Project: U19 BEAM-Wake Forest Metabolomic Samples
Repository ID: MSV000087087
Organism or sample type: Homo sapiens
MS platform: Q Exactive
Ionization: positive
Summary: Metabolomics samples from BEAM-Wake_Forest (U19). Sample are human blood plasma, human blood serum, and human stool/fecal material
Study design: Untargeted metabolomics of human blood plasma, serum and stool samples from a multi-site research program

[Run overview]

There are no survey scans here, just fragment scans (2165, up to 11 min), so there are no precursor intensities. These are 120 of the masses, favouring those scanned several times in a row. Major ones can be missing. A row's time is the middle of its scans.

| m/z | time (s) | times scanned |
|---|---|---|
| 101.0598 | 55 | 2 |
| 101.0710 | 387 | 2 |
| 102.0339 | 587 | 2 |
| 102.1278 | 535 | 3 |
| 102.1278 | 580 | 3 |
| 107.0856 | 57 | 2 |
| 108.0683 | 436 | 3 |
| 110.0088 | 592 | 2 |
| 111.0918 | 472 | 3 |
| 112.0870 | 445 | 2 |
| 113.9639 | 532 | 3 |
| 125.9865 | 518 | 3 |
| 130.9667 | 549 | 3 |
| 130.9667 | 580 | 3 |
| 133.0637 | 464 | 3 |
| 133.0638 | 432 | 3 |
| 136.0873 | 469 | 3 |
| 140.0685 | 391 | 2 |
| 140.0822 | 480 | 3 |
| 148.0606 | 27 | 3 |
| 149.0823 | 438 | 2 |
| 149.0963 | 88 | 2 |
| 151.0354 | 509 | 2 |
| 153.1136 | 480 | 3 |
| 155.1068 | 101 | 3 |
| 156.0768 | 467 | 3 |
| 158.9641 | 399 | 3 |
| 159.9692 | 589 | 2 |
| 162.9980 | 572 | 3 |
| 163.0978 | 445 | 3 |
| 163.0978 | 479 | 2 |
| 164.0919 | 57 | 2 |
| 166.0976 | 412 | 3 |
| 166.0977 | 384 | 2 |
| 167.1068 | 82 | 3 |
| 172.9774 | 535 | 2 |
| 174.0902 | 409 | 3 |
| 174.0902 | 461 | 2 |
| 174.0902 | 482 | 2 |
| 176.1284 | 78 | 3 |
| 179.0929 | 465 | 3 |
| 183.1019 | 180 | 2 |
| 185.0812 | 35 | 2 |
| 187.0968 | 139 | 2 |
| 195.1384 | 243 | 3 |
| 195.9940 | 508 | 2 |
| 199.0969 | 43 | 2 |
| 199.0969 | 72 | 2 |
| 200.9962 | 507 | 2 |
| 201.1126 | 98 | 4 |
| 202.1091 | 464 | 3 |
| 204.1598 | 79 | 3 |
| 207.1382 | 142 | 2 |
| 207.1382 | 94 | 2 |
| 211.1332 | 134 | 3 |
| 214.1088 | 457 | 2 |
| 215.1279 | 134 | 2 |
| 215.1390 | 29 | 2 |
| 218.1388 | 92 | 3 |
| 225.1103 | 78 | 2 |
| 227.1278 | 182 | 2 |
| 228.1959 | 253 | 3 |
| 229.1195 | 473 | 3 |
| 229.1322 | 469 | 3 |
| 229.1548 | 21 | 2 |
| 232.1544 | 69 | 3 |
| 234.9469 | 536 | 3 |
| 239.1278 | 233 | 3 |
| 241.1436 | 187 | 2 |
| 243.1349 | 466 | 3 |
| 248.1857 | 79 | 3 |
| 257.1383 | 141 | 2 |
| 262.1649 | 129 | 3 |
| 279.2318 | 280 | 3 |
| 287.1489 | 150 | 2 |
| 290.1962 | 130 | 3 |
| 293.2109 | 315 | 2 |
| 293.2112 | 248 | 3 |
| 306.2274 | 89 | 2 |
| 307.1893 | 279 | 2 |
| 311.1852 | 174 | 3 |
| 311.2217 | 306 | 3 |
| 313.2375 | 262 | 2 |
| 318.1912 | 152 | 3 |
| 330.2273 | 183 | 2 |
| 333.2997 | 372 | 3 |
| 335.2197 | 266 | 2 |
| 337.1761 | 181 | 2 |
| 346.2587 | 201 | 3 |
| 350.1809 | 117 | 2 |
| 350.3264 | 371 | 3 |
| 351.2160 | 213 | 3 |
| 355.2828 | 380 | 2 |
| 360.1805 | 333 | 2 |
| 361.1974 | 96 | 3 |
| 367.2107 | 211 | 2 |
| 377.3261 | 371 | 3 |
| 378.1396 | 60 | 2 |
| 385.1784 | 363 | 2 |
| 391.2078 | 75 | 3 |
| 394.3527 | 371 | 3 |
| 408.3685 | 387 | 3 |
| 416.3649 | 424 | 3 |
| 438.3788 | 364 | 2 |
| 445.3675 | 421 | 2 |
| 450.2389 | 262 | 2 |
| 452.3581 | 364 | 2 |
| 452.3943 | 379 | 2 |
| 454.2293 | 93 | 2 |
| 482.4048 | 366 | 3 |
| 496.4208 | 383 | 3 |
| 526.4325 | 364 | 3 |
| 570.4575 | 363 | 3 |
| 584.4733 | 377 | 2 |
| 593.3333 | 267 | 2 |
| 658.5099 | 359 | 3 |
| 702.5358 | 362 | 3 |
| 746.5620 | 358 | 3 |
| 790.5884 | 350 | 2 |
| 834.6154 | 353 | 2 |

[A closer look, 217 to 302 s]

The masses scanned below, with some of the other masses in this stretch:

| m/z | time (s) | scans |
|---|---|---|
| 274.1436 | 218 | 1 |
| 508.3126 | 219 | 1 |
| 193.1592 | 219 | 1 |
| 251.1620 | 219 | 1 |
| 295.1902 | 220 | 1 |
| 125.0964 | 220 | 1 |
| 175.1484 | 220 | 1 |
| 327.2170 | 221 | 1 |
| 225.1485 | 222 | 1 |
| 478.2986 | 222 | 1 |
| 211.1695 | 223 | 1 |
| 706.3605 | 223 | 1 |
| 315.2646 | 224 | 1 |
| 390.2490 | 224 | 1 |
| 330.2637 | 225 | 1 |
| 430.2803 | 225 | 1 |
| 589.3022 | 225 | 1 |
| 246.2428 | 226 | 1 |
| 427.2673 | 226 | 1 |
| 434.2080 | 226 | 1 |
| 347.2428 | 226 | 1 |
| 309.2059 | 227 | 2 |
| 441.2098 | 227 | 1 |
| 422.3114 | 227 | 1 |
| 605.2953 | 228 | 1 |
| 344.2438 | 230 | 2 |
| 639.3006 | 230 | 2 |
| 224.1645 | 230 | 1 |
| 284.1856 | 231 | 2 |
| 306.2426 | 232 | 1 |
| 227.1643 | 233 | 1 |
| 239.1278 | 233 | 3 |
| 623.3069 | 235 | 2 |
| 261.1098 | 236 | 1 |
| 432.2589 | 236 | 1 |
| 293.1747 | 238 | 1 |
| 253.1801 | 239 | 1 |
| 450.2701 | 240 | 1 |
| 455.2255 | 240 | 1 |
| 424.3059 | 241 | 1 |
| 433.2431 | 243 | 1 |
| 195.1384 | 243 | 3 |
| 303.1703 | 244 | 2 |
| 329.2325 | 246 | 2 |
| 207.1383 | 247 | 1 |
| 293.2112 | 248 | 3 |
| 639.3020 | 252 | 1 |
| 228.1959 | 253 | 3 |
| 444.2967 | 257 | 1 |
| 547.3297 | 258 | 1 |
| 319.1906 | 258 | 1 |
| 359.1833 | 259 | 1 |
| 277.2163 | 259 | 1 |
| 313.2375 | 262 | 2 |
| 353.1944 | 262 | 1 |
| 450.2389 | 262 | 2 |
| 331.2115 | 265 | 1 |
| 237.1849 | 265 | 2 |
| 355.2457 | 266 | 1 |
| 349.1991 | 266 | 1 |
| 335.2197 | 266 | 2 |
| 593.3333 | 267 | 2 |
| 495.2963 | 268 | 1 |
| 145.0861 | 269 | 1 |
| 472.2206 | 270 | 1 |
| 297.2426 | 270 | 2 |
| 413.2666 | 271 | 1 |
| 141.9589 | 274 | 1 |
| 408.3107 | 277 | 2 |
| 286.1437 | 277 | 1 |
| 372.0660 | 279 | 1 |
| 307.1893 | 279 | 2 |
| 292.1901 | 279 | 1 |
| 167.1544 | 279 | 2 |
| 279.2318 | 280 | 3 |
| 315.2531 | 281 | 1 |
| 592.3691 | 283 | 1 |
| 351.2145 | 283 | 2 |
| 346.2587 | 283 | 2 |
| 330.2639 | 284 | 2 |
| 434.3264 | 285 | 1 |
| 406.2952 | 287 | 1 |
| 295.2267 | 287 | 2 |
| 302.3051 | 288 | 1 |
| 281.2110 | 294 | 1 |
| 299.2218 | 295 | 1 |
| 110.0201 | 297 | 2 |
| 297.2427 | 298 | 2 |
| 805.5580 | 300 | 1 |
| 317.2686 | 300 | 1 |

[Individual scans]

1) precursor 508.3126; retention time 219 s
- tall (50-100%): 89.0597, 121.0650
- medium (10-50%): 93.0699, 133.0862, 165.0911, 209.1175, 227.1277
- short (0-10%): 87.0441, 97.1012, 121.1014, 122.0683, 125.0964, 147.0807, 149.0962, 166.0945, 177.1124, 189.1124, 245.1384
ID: [M+NH4]+ of C24H42O10, probably OCCOCCOCCOCCOCCOCCOCCOCCOCCOc1ccccc1. Class: Phenol ethers.
Structure candidates for C24H42O10 [M+NH4]+, most likely first: OCCOCCOCCOCCOCCOCCOCCOCCOCCOc1ccccc1: 74% | not listed: 26%
Peaks: 245.1384 C12H21O5+ | 227.1277 C12H19O4+ (piece *OCCOCCOCCOc1ccccc1) | 209.1175 C12H17O3+ (piece *CCOCCOCCOc1ccccc1) | 189.1124 C9H17O4+ | 177.1124 C8H17O4+ (piece *CCOCCOCCOCCO) | 165.0911 C10H13O2+ (piece *CCOCCOc1ccccc1) | 149.0962 C10H13O+ | 147.0807 C10H11O+ | 133.0862 C6H13O3+ (piece *CCOCCOCCO) | 125.0964 C8H13O+ | 121.1014 C9H13+ | 121.0650 C8H9O+ (piece *CCOc1ccccc1) | 97.1012 C7H13+ | 93.0699 C7H9+ | 89.0597 C4H9O2+ (piece *CCOCCO) | 87.0441 C4H7O2+

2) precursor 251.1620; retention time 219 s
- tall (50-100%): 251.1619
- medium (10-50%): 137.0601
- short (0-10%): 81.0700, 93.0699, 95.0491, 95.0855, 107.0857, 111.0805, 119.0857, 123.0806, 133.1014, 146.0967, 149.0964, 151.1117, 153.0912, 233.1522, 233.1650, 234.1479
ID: Tentative composition C13H24NaO3+.
Peaks: 251.1619 C13H24NaO3+ precursor | 233.1522 C13H22NaO2+ loss of H2O | 153.0912 C9H13O2+ | 151.1117 C10H15O+ | 149.0964 C10H13O+ | 133.1014 C10H13+ | 123.0806 C8H11O+ | 119.0857 C9H11+ | 111.0805 C7H11O+ loss of C6H13NaO2 | 107.0857 C8H11+ | 95.0855 C7H11+ loss of C6H13NaO3 | 95.0491 C6H7O+ | 93.0699 C7H9+ | 81.0700 C6H9+ loss of C7H15NaO3

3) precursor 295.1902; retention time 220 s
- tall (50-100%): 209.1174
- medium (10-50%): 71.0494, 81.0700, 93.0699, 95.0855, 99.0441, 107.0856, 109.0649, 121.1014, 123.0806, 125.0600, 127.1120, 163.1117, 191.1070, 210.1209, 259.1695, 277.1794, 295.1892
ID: The ion is C17H27O4+.
Peaks: 295.1892 C17H27O4+ precursor | 277.1794 C17H25O3+ loss of H2O | 259.1695 C17H23O2+ loss of 2 H2O | 209.1174 C12H17O3+ loss of C5H10O | 191.1070 C12H15O2+ loss of C5H12O2 | 163.1117 C11H15O+ loss of C6H12O3 | 127.1120 C8H15O+ loss of C9H12O3 | 125.0600 C7H9O2+ loss of C10H18O2 | 123.0806 C8H11O+ loss of C9H16O3 | 121.1014 C9H13+ loss of C8H14O4 | 109.0649 C7H9O+ loss of C10H18O3 | 107.0856 C8H11+ loss of C9H16O4 | 99.0441 C5H7O2+ loss of C12H20O2 | 95.0855 C7H11+ | 93.0699 C7H9+ | 81.0700 C6H9+ | 71.0494 C4H7O+

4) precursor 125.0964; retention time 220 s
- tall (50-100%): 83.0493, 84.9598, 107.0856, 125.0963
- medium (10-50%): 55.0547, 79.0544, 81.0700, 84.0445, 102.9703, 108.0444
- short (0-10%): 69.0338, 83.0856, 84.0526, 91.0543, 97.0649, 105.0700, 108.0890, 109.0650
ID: Likely formula C8H12O ([M+H]+, ion C8H13O+).
Structure candidates for C8H12O [M+H]+, most likely first: 3-propan-2-ylidenecyclopentan-1-one, CC(C)=C1CCC(=O)C1: 5% | 3,5-Dimethyl-2-cyclohexen-1-one, CC1=CC(=O)CC(C)C1: 4% | 2,4-dimethylcyclohex-2-en-1-one, CC1=CC(C)CCC1=O: 4% | 1-(5-methylcyclopenten-1-yl)ethanone, CC(=O)C1=CCCC1C: 3% | 2,3-Dimethyl-2-cyclohexen-1-one, CC1=C(C)C(=O)CCC1: 3% | not listed: 81%
Peaks: 125.0963 C8H13O+ precursor | 109.0650 C7H9O+ loss of CH4 | 107.0856 C8H11+ loss of H2O | 97.0649 C6H9O+ loss of C2H4 | 91.0543 C7H7+ | 83.0856 C6H11+ loss of C2H2O | 83.0493 C5H7O+ loss of C3H6 | 81.0700 C6H9+ loss of C2H4O | 79.0544 C6H7+ loss of C2H6O | 69.0338 C4H5O+ loss of C4H8 | 55.0547 C4H7+ loss of C4H6O

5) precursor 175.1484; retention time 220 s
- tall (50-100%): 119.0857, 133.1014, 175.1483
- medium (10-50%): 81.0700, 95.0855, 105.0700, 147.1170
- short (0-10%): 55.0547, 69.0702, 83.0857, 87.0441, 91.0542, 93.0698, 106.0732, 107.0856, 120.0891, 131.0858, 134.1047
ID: The ion is C13H19+.
Structure candidates for C13H20O [M+H-H2O]+, most likely first: 2,5,5-trimethyl-1,3,6,7-tetrahydronaphthalen-2-ol, CC1(O)CC=C2C(=CCCC2(C)C)C1: 12% | CC1=CC2=CC(O)CC(C)(C)C2CC1 (in silico): 3% | not listed: 85%
Peaks: 175.1483 C13H19+ precursor | 147.1170 C11H15+ loss of C2H4 | 133.1014 C10H13+ loss of C3H6 | 119.0857 C9H11+ loss of C4H8 | 107.0856 C8H11+ loss of C5H8 | 105.0700 C8H9+ loss of C5H10 | 95.0855 C7H11+ loss of C6H8 | 93.0698 C7H9+ loss of C6H10 | 91.0542 C7H7+ loss of C6H12 | 81.0700 C6H9+ loss of C7H10 | 69.0702 C5H9+ loss of C8H10 | 55.0547 C4H7+ loss of C9H12

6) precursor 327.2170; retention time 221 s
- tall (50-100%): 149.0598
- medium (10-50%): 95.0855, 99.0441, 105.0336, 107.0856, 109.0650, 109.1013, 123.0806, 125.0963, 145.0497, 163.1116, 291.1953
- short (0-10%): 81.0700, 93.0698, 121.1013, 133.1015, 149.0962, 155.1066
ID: Likely formula C18H30O5 ([M+H]+, ion C18H31O5+).
Peaks: 291.1953 C18H27O3+ loss of 2 H2O | 163.1116 C11H15O+ loss of C7H16O4 | 155.1066 C9H15O2+ loss of C9H16O3 | 149.0962 C10H13O+ loss of C8H18O4 | 149.0598 C9H9O2+ | 145.0497 C6H9O4+ loss of C12H22O | 133.1015 C10H13+ loss of C8H18O5 | 125.0963 C8H13O+ | 123.0806 C8H11O+ | 121.1013 C9H13+ | 109.1013 C8H13+ | 109.0650 C7H9O+ | 107.0856 C8H11+ | 105.0336 C7H5O+ | 99.0441 C5H7O2+ | 95.0855 C7H11+ | 93.0698 C7H9+ | 81.0700 C6H9+

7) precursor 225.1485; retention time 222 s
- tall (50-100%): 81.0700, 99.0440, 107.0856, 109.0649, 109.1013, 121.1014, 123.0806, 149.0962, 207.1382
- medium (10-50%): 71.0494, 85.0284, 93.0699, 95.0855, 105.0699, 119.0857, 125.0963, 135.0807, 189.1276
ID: The ion is C13H21O3+.
Peaks: 207.1382 C13H19O2+ loss of H2O | 189.1276 C13H17O+ loss of 2 H2O | 149.0962 C10H13O+ loss of C3H8O2 | 135.0807 C9H11O+ loss of C4H10O2 | 125.0963 C8H13O+ loss of C5H8O2 | 123.0806 C8H11O+ loss of C5H10O2 | 121.1014 C9H13+ loss of C4H8O3 | 119.0857 C9H11+ loss of C4H10O3 | 109.1013 C8H13+ loss of C5H8O3 | 109.0649 C7H9O+ loss of C6H12O2 | 107.0856 C8H11+ loss of C5H10O3 | 105.0699 C8H9+ loss of C5H12O3 | 99.0440 C5H7O2+ loss of C8H14O | 95.0855 C7H11+ loss of C6H10O3 | 93.0699 C7H9+ loss of C6H12O3 | 85.0284 C4H5O2+ loss of C9H16O | 81.0700 C6H9+ loss of C7H12O3 | 71.0494 C4H7O+ loss of C9H14O2

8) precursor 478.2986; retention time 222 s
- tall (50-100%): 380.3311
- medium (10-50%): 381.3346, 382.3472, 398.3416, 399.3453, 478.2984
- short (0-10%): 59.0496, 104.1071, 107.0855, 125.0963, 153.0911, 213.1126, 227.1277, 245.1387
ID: Tentative composition C27H44NO4S+. Class: Steroids and steroid derivatives.
Peaks: 478.2984 C27H44NO4S+ precursor | 398.3416 C27H44NO+ loss of SO3 | 382.3472 C27H44N+ loss of O4S | 380.3311 C27H42N+ loss of H2O4S

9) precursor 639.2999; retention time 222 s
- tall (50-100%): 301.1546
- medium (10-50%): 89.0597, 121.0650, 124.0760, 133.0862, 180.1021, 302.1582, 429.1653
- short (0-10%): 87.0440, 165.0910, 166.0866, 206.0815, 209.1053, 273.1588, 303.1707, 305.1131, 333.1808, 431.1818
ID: Fragments with one fitting formula: 166.0866 C9H12NO2+, 133.0862 C6H13O3+, 124.0760 C7H10NO+, 121.0650 C8H9O+, 89.0597 C4H9O2+, 87.0440 C4H7O2+. Possible markers: 89.0597 (polyethylene glycol unit).

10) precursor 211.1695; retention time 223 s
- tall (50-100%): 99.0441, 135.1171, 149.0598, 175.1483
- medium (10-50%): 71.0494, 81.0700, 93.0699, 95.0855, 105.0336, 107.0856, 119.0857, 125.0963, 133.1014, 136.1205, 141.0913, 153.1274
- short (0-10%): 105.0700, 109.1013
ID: Likely formula C13H22O2 ([M+H]+, ion C13H23O2+).
Peaks: 175.1483 C13H19+ loss of 2 H2O | 153.1274 C10H17O+ loss of C3H6O | 141.0913 C8H13O2+ loss of C5H10 | 135.1171 C10H15+ loss of C3H8O2 | 133.1014 C10H13+ | 125.0963 C8H13O+ loss of C5H10O | 109.1013 C8H13+ loss of C5H10O2 | 107.0856 C8H11+ loss of C5H12O2 | 105.0700 C8H9+ | 99.0441 C5H7O2+ loss of C8H16 | 95.0855 C7H11+ loss of C6H12O2 | 93.0699 C7H9+ loss of C6H14O2 | 81.0700 C6H9+ loss of C7H14O2 | 71.0494 C4H7O+ loss of C9H16O

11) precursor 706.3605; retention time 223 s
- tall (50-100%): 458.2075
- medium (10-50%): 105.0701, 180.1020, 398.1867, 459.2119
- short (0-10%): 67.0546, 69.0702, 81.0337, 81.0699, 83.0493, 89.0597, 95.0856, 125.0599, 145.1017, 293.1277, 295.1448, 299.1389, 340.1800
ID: Tentative composition C41H48N5O6+.
Peaks: 458.2075 C27H28N3O4+ | 398.1867 C25H24N3O2+ | 299.1389 C17H19N2O3+ | 295.1448 C18H19N2O2+ | 180.1020 C10H14NO2+ | 145.1017 C11H13+ | 125.0599 C7H9O2+ | 105.0701 C8H9+ | 95.0856 C7H11+ | 83.0493 C5H7O+ | 81.0699 C6H9+ | 81.0337 C5H5O+ | 69.0702 C5H9+ | 67.0546 C5H7+

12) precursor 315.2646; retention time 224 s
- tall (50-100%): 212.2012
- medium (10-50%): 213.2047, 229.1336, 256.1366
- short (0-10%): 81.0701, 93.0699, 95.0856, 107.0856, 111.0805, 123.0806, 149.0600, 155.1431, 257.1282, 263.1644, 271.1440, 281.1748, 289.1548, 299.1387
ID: [M+H]+ of C17H34N2O3; best candidate, uncertain: 2-[3-(decanoylamino)propyl-dimethylazaniumyl]acetate, CCCCCCCCCC(=O)NCCC[N+](C)(C)CC(=O)[O-]. A better scan would help confirm this.
Structure candidates for C17H34N2O3 [M+H]+, most likely first: 2-[3-(decanoylamino)propyl-dimethylazaniumyl]acetate, CCCCCCCCCC(=O)NCCC[N+](C)(C)CC(=O)[O-]: 64% | not listed: 36%
Peaks: 212.2012 C13H26NO+ loss of C4H9NO2 | 155.1431 C10H19O+ loss of C7H16N2O2 | 149.0600 C9H9O2+ | 123.0806 C8H11O+ | 95.0856 C7H11+ | 81.0701 C6H9+

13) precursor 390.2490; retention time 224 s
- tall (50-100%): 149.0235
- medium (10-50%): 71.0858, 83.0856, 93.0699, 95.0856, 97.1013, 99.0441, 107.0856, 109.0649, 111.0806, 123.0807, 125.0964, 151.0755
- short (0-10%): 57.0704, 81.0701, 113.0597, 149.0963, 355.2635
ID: Tentative composition C19H36NO7+.
Peaks: 151.0755 C9H11O2+ | 149.0963 C10H13O+ | 149.0235 C8H5O3+ | 125.0964 C8H13O+ | 123.0807 C8H11O+ | 113.0597 C6H9O2+ | 111.0806 C7H11O+ | 109.0649 C7H9O+ | 107.0856 C8H11+ | 99.0441 C5H7O2+ | 97.1013 C7H13+ | 95.0856 C7H11+ | 93.0699 C7H9+ | 83.0856 C6H11+ | 81.0701 C6H9+ | 71.0858 C5H11+ | 57.0704 C4H9+

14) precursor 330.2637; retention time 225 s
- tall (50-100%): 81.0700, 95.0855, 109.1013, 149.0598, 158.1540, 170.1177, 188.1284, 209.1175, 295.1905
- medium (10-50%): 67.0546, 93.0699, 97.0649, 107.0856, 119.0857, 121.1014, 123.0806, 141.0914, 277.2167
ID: Likely formula C18H35NO4 ([M+H]+, ion C18H36NO4+).
Peaks: 277.2167 C18H29O2+ loss of 2 H2O + NH3 | 188.1284 C9H18NO3+ loss of C9H18O | 170.1177 C9H16NO2+ loss of C9H20O2 | 158.1540 C9H20NO+ loss of C9H16O3 | 149.0598 C9H9O2+ | 141.0914 C8H13O2+ loss of C10H23NO2 | 123.0806 C8H11O+ | 121.1014 C9H13+ | 119.0857 C9H11+ | 109.1013 C8H13+ | 107.0856 C8H11+ | 97.0649 C6H9O+ | 95.0855 C7H11+ | 93.0699 C7H9+ | 81.0700 C6H9+ | 67.0546 C5H7+

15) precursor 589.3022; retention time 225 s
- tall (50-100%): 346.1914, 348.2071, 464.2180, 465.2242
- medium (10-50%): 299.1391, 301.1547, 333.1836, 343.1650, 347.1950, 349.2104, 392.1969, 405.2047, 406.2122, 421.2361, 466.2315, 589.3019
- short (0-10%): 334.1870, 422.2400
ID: Likely formula C33H40N4O6 ([M+H]+, ion C33H41N4O6+). Class: Tetrapyrroles and derivatives.
Structure candidates for C33H40N4O6 [M+H]+, most likely first: CC=C1C(=CC2=NC(=Cc3[nH]c(CC4NC(=O)C(CC)=C4C)c(C)c3CCC(=O)O)C(CCC(=O)O)=C2C)NC(=O)C1C (in silico): 10% | not listed: 90%
Peaks: 589.3019 C33H41N4O6+ precursor | 464.2180 C26H30N3O5+ loss of C7H11NO | 421.2361 C25H31N3O3+• | 406.2122 C24H28N3O3+ loss of C9H13NO3 | 405.2047 C24H27N3O3+• | 392.1969 C23H26N3O3+ loss of C10H15NO3 | 348.2071 C22H26N3O+ | 346.1914 C22H24N3O+ | 343.1650 C19H23N2O4+ | 333.1836 C21H23N3O+• | 301.1547 C17H21N2O3+ | 299.1391 C17H19N2O3+

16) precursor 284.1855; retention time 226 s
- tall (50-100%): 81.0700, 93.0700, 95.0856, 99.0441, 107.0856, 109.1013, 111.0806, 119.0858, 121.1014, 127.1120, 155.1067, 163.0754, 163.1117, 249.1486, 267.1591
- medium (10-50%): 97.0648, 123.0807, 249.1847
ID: Likely formula C15H22O4 ([M+NH4]+, ion C15H26NO4+).
Peaks: 267.1591 C15H23O4+ loss of NH3 | 249.1486 C15H21O3+ loss of H2O + NH3 | 163.1117 C11H15O+ loss of C4H11NO3 | 155.1067 C9H15O2+ loss of C6H11NO2 | 127.1120 C8H15O+ loss of C7H11NO3 | 123.0807 C8H11O+ loss of C7H15NO3 | 121.1014 C9H13+ loss of C6H13NO4 | 119.0858 C9H11+ loss of C6H15NO4 | 111.0806 C7H11O+ loss of C8H15NO3 | 109.1013 C8H13+ loss of C7H13NO4 | 107.0856 C8H11+ loss of C7H15NO4 | 99.0441 C5H7O2+ loss of C10H19NO2 | 97.0648 C6H9O+ loss of C9H17NO3 | 95.0856 C7H11+ loss of C8H15NO4 | 93.0700 C7H9+ loss of C8H17NO4 | 81.0700 C6H9+

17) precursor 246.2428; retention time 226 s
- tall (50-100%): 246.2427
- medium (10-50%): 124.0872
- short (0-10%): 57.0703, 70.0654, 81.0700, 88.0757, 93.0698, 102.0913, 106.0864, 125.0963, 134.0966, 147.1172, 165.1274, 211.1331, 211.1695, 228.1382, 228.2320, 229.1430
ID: Tentative composition C14H32NO2+.

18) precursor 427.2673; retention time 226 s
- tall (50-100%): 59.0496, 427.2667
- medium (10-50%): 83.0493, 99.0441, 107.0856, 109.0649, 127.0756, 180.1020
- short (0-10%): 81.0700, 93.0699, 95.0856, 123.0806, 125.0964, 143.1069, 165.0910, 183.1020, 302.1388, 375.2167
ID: Likely the lipid MG 18:1;O3 (C21H40O7, [M+Na]+). Another ion of the same compound would help confirm this.
Peaks: 427.2667 C21H40NaO7+ precursor | 183.1020 C10H15O3+ | 165.0910 C10H13O2+ | 143.1069 C8H15O2+ | 127.0756 C7H11O2+ | 125.0964 C8H13O+ | 123.0806 C8H11O+ | 109.0649 C7H9O+ | 107.0856 C8H11+ | 99.0441 C5H7O2+ | 95.0856 C7H11+ | 93.0699 C7H9+ | 83.0493 C5H7O+ | 81.0700 C6H9+ | 59.0496 C3H7O+

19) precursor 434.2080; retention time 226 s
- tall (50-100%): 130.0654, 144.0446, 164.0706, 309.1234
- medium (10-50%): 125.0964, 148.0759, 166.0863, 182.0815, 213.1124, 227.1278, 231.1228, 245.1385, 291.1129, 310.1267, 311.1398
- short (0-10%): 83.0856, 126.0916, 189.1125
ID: Fragments with one fitting formula: 130.0654 C9H8N+, 126.0916 C7H12NO+, 125.0964 C8H13O+, 83.0856 C6H11+. Possible markers: 130.0654 (indole methylene). Candidate ion formulas, none certain: C25H28N3O4+ 0.13.

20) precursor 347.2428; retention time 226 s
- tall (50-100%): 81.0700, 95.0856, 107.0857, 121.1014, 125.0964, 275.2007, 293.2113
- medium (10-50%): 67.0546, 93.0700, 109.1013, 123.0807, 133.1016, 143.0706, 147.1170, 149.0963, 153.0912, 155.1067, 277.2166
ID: Likely formula C18H34O6 ([M+H]+, ion C18H35O6+). Class: Fatty Acyls.
Structure candidates for C18H34O6 [M+H]+, most likely first: Phloionic acid, O=C(O)CCCCCCCC(O)C(O)CCCCCCCC(=O)O: 12% | not listed: 88%
Peaks: 293.2113 C18H29O3+ loss of 3 H2O | 275.2007 C18H27O2+ | 155.1067 C9H15O2+ loss of C9H20O4 | 153.0912 C9H13O2+ | 149.0963 C10H13O+ | 147.1170 C11H15+ | 143.0706 C7H11O3+ | 133.1016 C10H13+ | 125.0964 C8H13O+ | 123.0807 C8H11O+ | 121.1014 C9H13+ | 109.1013 C8H13+ | 107.0857 C8H11+ | 95.0856 C7H11+ | 93.0700 C7H9+ | 81.0700 C6H9+ | 67.0546 C5H7+

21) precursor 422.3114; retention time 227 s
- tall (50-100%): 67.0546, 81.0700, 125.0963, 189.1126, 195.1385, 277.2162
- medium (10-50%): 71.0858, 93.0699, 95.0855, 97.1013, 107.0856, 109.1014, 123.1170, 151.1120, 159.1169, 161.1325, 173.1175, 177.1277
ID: Elutes with scan 18, and the two masses fit one molecule, C21H40O7, as [M+Na]+ there and [M+NH4]+ here. Likely the lipid MG 18:1;O3 (C21H40O7, [M+NH4]+).
Peaks: 277.2162 C18H29O2+ | 195.1385 C12H19O2+ | 189.1126 C9H17O4+ | 177.1277 C12H17O+ | 173.1175 C9H17O3+ | 161.1325 C12H17+ | 159.1169 C12H15+ | 151.1120 C10H15O+ | 125.0963 C8H13O+ | 123.1170 C9H15+ | 109.1014 C8H13+ | 107.0856 C8H11+ | 97.1013 C7H13+ | 95.0855 C7H11+ | 93.0699 C7H9+ | 81.0700 C6H9+ | 71.0858 C5H11+ | 67.0546 C5H7+

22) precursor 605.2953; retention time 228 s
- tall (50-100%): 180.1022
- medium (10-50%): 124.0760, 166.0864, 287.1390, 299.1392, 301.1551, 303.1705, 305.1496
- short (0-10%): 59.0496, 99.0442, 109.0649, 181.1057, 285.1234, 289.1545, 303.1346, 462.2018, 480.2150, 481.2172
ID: Likely formula C33H40N4O7 ([M+H]+, ion C33H41N4O7+). Class: Tetrapyrroles and derivatives.
Peaks: 462.2018 C26H28N3O5+ loss of C7H13NO2 | 305.1496 C16H21N2O4+ | 303.1705 C17H23N2O3+ | 303.1346 C16H19N2O4+ | 301.1551 C17H21N2O3+ | 299.1392 C17H19N2O3+ | 289.1545 C16H21N2O3+ | 287.1390 C16H19N2O3+ | 285.1234 C16H17N2O3+ | 180.1022 C10H14NO2+ | 166.0864 C9H12NO2+ | 124.0760 C7H10NO+ | 109.0649 C7H9O+ | 59.0496 C3H7O+

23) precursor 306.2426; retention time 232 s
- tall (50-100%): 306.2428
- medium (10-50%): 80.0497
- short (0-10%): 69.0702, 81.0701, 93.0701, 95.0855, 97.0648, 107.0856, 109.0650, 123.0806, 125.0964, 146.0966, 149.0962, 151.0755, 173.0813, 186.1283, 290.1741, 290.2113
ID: Tentative composition C19H32NO2+. A better scan would help confirm this.
Structure candidates for C19H32NO2 [M]+, most likely first: 14-pyridin-1-ium-1-yltetradecanoic acid, O=C(O)CCCCCCCCCCCCC[n+]1ccccc1: 17% | 12-pyridin-1-ium-1-yldodecyl acetate, CC(=O)OCCCCCCCCCCCC[n+]1ccccc1: 3% | not listed: 80%
Peaks: 306.2428 C19H32NO2+ precursor | 290.2113 C18H28NO2+ loss of CH4 | 151.0755 C9H11O2+ loss of C10H21N | 149.0962 C10H13O+ loss of C9H19NO | 146.0966 C10H12N+ loss of C9H20O2 | 125.0964 C8H13O+ loss of C11H19NO | 123.0806 C8H11O+ loss of C11H21NO | 109.0650 C7H9O+ loss of C12H23NO | 107.0856 C8H11+ loss of C11H21NO2 | 97.0648 C6H9O+ | 95.0855 C7H11+ | 93.0701 C7H9+ | 81.0701 C6H9+ | 80.0497 C5H6N+ | 69.0702 C5H9+

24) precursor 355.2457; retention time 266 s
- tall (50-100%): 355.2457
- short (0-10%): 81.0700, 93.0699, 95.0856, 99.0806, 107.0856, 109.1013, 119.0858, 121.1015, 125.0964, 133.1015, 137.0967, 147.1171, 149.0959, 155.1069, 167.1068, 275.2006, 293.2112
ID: Tentatively 9,10,11-trihydroxyoctadecanoic acid, CCCCCCCC(O)C(O)C(O)CCCCCCCC(=O)O or a related isomer (C18H36O5, [M+Na]+). Class: Fatty Acyls. Another ion of the same compound would help confirm this.
Peaks: 355.2457 C18H36NaO5+ precursor | 167.1068 C10H15O2+ | 155.1069 C9H15O2+ | 149.0959 C10H13O+ | 147.1171 C11H15+ | 137.0967 C9H13O+ | 133.1015 C10H13+ | 125.0964 C8H13O+ | 121.1015 C9H13+ | 119.0858 C9H11+ | 109.1013 C8H13+ | 107.0856 C8H11+ | 99.0806 C6H11O+ | 95.0856 C7H11+ | 93.0699 C7H9+ | 81.0700 C6H9+

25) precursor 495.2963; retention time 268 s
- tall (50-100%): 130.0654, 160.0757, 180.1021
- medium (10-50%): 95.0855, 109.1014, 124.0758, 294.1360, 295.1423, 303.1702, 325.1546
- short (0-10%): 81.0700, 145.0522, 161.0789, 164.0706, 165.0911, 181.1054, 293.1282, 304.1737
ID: Fragments with one fitting formula: 130.0654 C9H8N+, 124.0758 C7H10NO+, 109.1014 C8H13+, 95.0855 C7H11+, 81.0700 C6H9+. Possible markers: 130.0654 (indole methylene). Candidate ion formulas, none certain: C28H39N4O4+ 0.29.

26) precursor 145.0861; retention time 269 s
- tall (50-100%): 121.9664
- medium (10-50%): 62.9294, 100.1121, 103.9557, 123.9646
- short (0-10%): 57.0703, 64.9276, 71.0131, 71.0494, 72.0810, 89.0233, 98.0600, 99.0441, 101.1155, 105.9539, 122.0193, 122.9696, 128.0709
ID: Tentative composition C7H13O3+. The call may need more than this one scan. Much of the strong signal is not assigned to this ion.

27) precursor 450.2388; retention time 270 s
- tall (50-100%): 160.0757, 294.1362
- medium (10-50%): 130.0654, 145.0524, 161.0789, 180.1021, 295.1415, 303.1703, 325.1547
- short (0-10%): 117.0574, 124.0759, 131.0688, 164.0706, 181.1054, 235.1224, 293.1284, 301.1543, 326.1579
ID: Candidate ion formulas, none certain: C26H32N3O4+ 0.88. Top candidate: [M+H]+ of C26H31N3O4. Under C26H32N3O4+: assigned ions: 325.1547 C19H21N2O3+, 303.1703 C17H23N2O3+, 293.1284 C18H17N2O2+, 180.1021 C10H14NO2+, 164.0706 C9H10NO2+, 160.0757 C10H10NO+, 130.0654 C9H8N+, 124.0759 C7H10NO+.

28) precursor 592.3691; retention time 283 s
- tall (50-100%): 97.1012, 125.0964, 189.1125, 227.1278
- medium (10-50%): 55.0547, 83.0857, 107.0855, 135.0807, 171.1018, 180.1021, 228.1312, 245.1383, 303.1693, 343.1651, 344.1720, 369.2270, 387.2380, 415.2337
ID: The ion is C29H54NO11+.
Peaks: 415.2337 C21H35O8+ loss of C8H19NO3 | 387.2380 C20H35O7+ | 369.2270 C20H33O6+ | 245.1383 C12H21O5+ | 227.1278 C12H19O4+ | 189.1125 C9H17O4+ | 180.1021 C10H14NO2+ | 171.1018 C9H15O3+ | 135.0807 C9H11O+ | 125.0964 C8H13O+ | 107.0855 C8H11+ | 97.1012 C7H13+ | 83.0857 C6H11+ | 55.0547 C4H7+

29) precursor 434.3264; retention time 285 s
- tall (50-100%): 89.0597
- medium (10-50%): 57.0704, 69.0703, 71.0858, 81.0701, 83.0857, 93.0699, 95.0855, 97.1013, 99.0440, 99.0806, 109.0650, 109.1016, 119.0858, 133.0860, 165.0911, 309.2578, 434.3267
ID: The ion is C26H44NO4+.
Peaks: 434.3267 C26H44NO4+ precursor | 309.2578 C23H33+ | 165.0911 C10H13O2+ | 119.0858 C9H11+ | 109.1016 C8H13+ | 109.0650 C7H9O+ | 99.0806 C6H11O+ | 99.0440 C5H7O2+ | 97.1013 C7H13+ | 95.0855 C7H11+ | 93.0699 C7H9+ | 83.0857 C6H11+ | 81.0701 C6H9+ | 71.0858 C5H11+ | 69.0703 C5H9+ | 57.0704 C4H9+

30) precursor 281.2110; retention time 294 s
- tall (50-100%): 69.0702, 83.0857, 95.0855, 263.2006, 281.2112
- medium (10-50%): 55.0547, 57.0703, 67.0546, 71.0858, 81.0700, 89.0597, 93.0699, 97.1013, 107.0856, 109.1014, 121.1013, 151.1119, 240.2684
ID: The ion is C17H29O3+.
Peaks: 281.2112 C17H29O3+ precursor | 263.2006 C17H27O2+ loss of H2O | 151.1119 C10H15O+ loss of C7H14O2 | 121.1013 C9H13+ loss of C8H16O3 | 109.1014 C8H13+ loss of C9H16O3 | 107.0856 C8H11+ loss of C9H18O3 | 97.1013 C7H13+ loss of C10H16O3 | 95.0855 C7H11+ loss of C10H18O3 | 93.0699 C7H9+ loss of C10H20O3 | 83.0857 C6H11+ loss of C11H18O3 | 81.0700 C6H9+ | 71.0858 C5H11+ | 69.0702 C5H9+ | 67.0546 C5H7+ | 57.0703 C4H9+ | 55.0547 C4H7+

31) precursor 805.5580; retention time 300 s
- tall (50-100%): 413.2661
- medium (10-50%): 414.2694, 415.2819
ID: Tentative composition C44H80NNaO8P+. What was isolated is the M+1 isotope of that ion.

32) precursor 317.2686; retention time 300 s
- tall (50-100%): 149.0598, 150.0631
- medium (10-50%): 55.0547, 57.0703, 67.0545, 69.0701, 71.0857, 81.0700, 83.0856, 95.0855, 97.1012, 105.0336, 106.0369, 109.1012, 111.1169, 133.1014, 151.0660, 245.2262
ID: The ion is C18H37O4+. A better scan would help confirm this.

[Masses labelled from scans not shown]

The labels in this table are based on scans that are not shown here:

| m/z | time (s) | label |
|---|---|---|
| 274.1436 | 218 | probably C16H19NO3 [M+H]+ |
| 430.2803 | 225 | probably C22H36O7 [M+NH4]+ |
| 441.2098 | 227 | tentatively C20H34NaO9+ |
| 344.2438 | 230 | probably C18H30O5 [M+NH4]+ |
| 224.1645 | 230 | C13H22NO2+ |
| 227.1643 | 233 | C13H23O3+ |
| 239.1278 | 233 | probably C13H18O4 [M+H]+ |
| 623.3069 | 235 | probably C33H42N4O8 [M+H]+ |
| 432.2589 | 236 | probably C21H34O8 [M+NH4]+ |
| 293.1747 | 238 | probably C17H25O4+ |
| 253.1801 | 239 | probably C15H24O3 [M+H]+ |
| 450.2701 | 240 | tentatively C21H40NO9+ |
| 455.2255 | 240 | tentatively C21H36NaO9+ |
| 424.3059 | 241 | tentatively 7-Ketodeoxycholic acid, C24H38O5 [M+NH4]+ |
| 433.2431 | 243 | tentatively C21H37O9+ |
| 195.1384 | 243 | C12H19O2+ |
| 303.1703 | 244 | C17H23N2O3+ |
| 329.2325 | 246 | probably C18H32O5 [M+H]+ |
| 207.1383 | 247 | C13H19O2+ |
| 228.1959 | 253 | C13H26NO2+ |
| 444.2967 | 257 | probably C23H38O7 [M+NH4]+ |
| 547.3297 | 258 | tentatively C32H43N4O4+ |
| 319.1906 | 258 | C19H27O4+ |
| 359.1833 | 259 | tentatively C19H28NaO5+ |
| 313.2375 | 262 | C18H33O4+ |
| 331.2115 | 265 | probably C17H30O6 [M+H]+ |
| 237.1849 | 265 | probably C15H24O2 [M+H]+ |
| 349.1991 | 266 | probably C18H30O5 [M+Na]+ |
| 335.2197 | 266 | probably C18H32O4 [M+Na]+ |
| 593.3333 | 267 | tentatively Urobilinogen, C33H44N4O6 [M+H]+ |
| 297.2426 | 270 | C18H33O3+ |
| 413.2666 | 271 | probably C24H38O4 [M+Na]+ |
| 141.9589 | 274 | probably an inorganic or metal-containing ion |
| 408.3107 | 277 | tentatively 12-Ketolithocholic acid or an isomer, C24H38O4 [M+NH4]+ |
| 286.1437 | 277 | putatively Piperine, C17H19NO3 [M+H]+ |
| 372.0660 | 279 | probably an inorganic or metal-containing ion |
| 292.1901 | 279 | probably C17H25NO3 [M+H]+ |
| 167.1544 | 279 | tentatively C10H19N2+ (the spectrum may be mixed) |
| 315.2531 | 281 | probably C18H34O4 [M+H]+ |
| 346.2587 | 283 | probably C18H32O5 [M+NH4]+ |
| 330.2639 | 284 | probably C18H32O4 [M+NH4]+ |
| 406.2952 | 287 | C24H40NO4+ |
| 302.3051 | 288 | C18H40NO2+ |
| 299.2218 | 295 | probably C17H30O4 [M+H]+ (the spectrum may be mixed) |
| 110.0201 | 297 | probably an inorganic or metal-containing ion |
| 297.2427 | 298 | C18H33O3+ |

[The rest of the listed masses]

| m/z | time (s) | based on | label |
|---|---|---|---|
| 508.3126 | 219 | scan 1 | likely OCCOCCOCCOCCOCCOCCOCCOCCOCCOc1ccccc1, C24H42O10 [M+NH4]+, usually a lab contaminant |
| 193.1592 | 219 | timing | probably [M+H-H2O]+ of the molecule that gives 211.1695 (C13H22O2) |
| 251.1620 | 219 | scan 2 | tentatively C13H24NaO3+ |
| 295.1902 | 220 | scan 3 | C17H27O4+ |
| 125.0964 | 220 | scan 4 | probably C8H12O [M+H]+ |
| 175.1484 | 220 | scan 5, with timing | probably [M+H-2H2O]+ of the molecule that gives 211.1695 (C13H22O2) |
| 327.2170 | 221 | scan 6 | probably C18H30O5 [M+H]+ |
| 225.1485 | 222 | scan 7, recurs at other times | C13H21O3+ (perhaps background, or a peak's tail) |
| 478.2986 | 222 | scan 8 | tentatively C27H44NO4S+ |
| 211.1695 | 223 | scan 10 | probably C13H22O2 [M+H]+ |
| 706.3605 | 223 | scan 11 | tentatively C41H48N5O6+ |
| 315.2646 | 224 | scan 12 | tentatively 2-[3-(decanoylamino)propyl-dimethylazaniumyl]acetate, C17H34N2O3 [M+H]+, usually a lab contaminant |
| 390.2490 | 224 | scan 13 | tentatively C19H36NO7+ |
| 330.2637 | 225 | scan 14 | probably C18H35NO4 [M+H]+ |
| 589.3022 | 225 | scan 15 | probably C33H40N4O6 [M+H]+ |
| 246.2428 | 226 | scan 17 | tentatively C14H32NO2+ |
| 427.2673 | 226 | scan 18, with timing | probably [M+Na]+ of the molecule that gives 422.3114 (likely MG 18:1;O3) |
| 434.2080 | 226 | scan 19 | unknown |
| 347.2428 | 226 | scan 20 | probably C18H34O6 [M+H]+ |
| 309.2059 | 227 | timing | probably [M+H-H2O]+ of the molecule that gives 344.2438 (C18H30O5) |
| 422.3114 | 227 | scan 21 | likely MG 18:1;O3, C21H40O7 [M+NH4]+ |
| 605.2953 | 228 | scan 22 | probably C33H40N4O7 [M+H]+ |
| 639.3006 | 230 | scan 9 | unknown |
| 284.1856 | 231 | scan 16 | probably C15H22O4 [M+NH4]+ |
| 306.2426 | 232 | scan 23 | tentatively C19H32NO2+ |
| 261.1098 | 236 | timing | probably [M+Na]+ of the molecule that gives 239.1278 (C13H18O4) |
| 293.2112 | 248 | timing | probably [M+H-2H2O]+ of the molecule that gives 329.2325 (C18H32O5) |
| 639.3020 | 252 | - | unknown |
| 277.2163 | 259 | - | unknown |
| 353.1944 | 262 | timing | probably [M+Na]+ of the molecule that gives 331.2115 (C17H30O6) |
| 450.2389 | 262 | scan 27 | unknown |
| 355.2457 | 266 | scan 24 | tentatively 9,10,11-trihydroxyoctadecanoic acid or an isomer, C18H36O5 [M+Na]+ |
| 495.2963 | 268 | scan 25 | unknown |
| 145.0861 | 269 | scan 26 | tentatively C7H13O3+ (the spectrum may be mixed) |
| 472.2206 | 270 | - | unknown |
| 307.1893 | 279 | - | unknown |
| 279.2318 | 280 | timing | probably [M+H-2H2O]+ of the molecule that gives 315.2531 (C18H34O4) |
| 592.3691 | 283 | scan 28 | C29H54NO11+ |
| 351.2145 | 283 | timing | probably [M+Na]+ of the molecule that gives 346.2587 (C18H32O5) |
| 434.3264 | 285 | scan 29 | C26H44NO4+ |
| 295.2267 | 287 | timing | probably [M+H-H2O]+ of the molecule that gives 330.2639 (C18H32O4) |
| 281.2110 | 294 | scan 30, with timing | probably [M+H-H2O]+ of the molecule that gives 299.2218 (C17H30O4) |
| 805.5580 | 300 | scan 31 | perhaps an isotope peak of C44H80NNaO8P+ |
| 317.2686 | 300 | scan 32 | probably C18H37O4+ |

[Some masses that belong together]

- At 223 s, 3 masses probably come from one molecule, C13H22O2: 211.1695 [M+H]+, 193.1592 [M+H-H2O]+ and 175.1484 [M+H-2H2O]+.
- At 227 s, 2 masses probably come from one molecule, likely MG 18:1;O3 (C21H40O7): 422.3114 [M+NH4]+ and 427.2673 [M+Na]+.
- At 230 s, 2 masses probably come from one molecule, C18H30O5: 344.2438 [M+NH4]+ and 309.2059 [M+H-H2O]+.
- At 233 s, 2 masses probably come from one molecule, C13H18O4: 239.1278 [M+H]+ and 261.1098 [M+Na]+.
- At 246 s, 2 masses probably come from one molecule, C18H32O5: 329.2325 [M+H]+ and 293.2112 [M+H-2H2O]+.
- At 265 s, 2 masses probably come from one molecule, C17H30O6: 331.2115 [M+H]+ and 353.1944 [M+Na]+.
- At 281 s, 2 masses probably come from one molecule, C18H34O4: 315.2531 [M+H]+ and 279.2318 [M+H-2H2O]+.
- At 283 s, 2 masses probably come from one molecule, C18H32O5: 346.2587 [M+NH4]+ and 351.2145 [M+Na]+.
- At 284 s, 2 masses probably come from one molecule, C18H32O4: 330.2639 [M+NH4]+ and 295.2267 [M+H-H2O]+.
- At 295 s, 2 masses probably come from one molecule, C17H30O4: 299.2218 [M+H]+ and 281.2110 [M+H-H2O]+.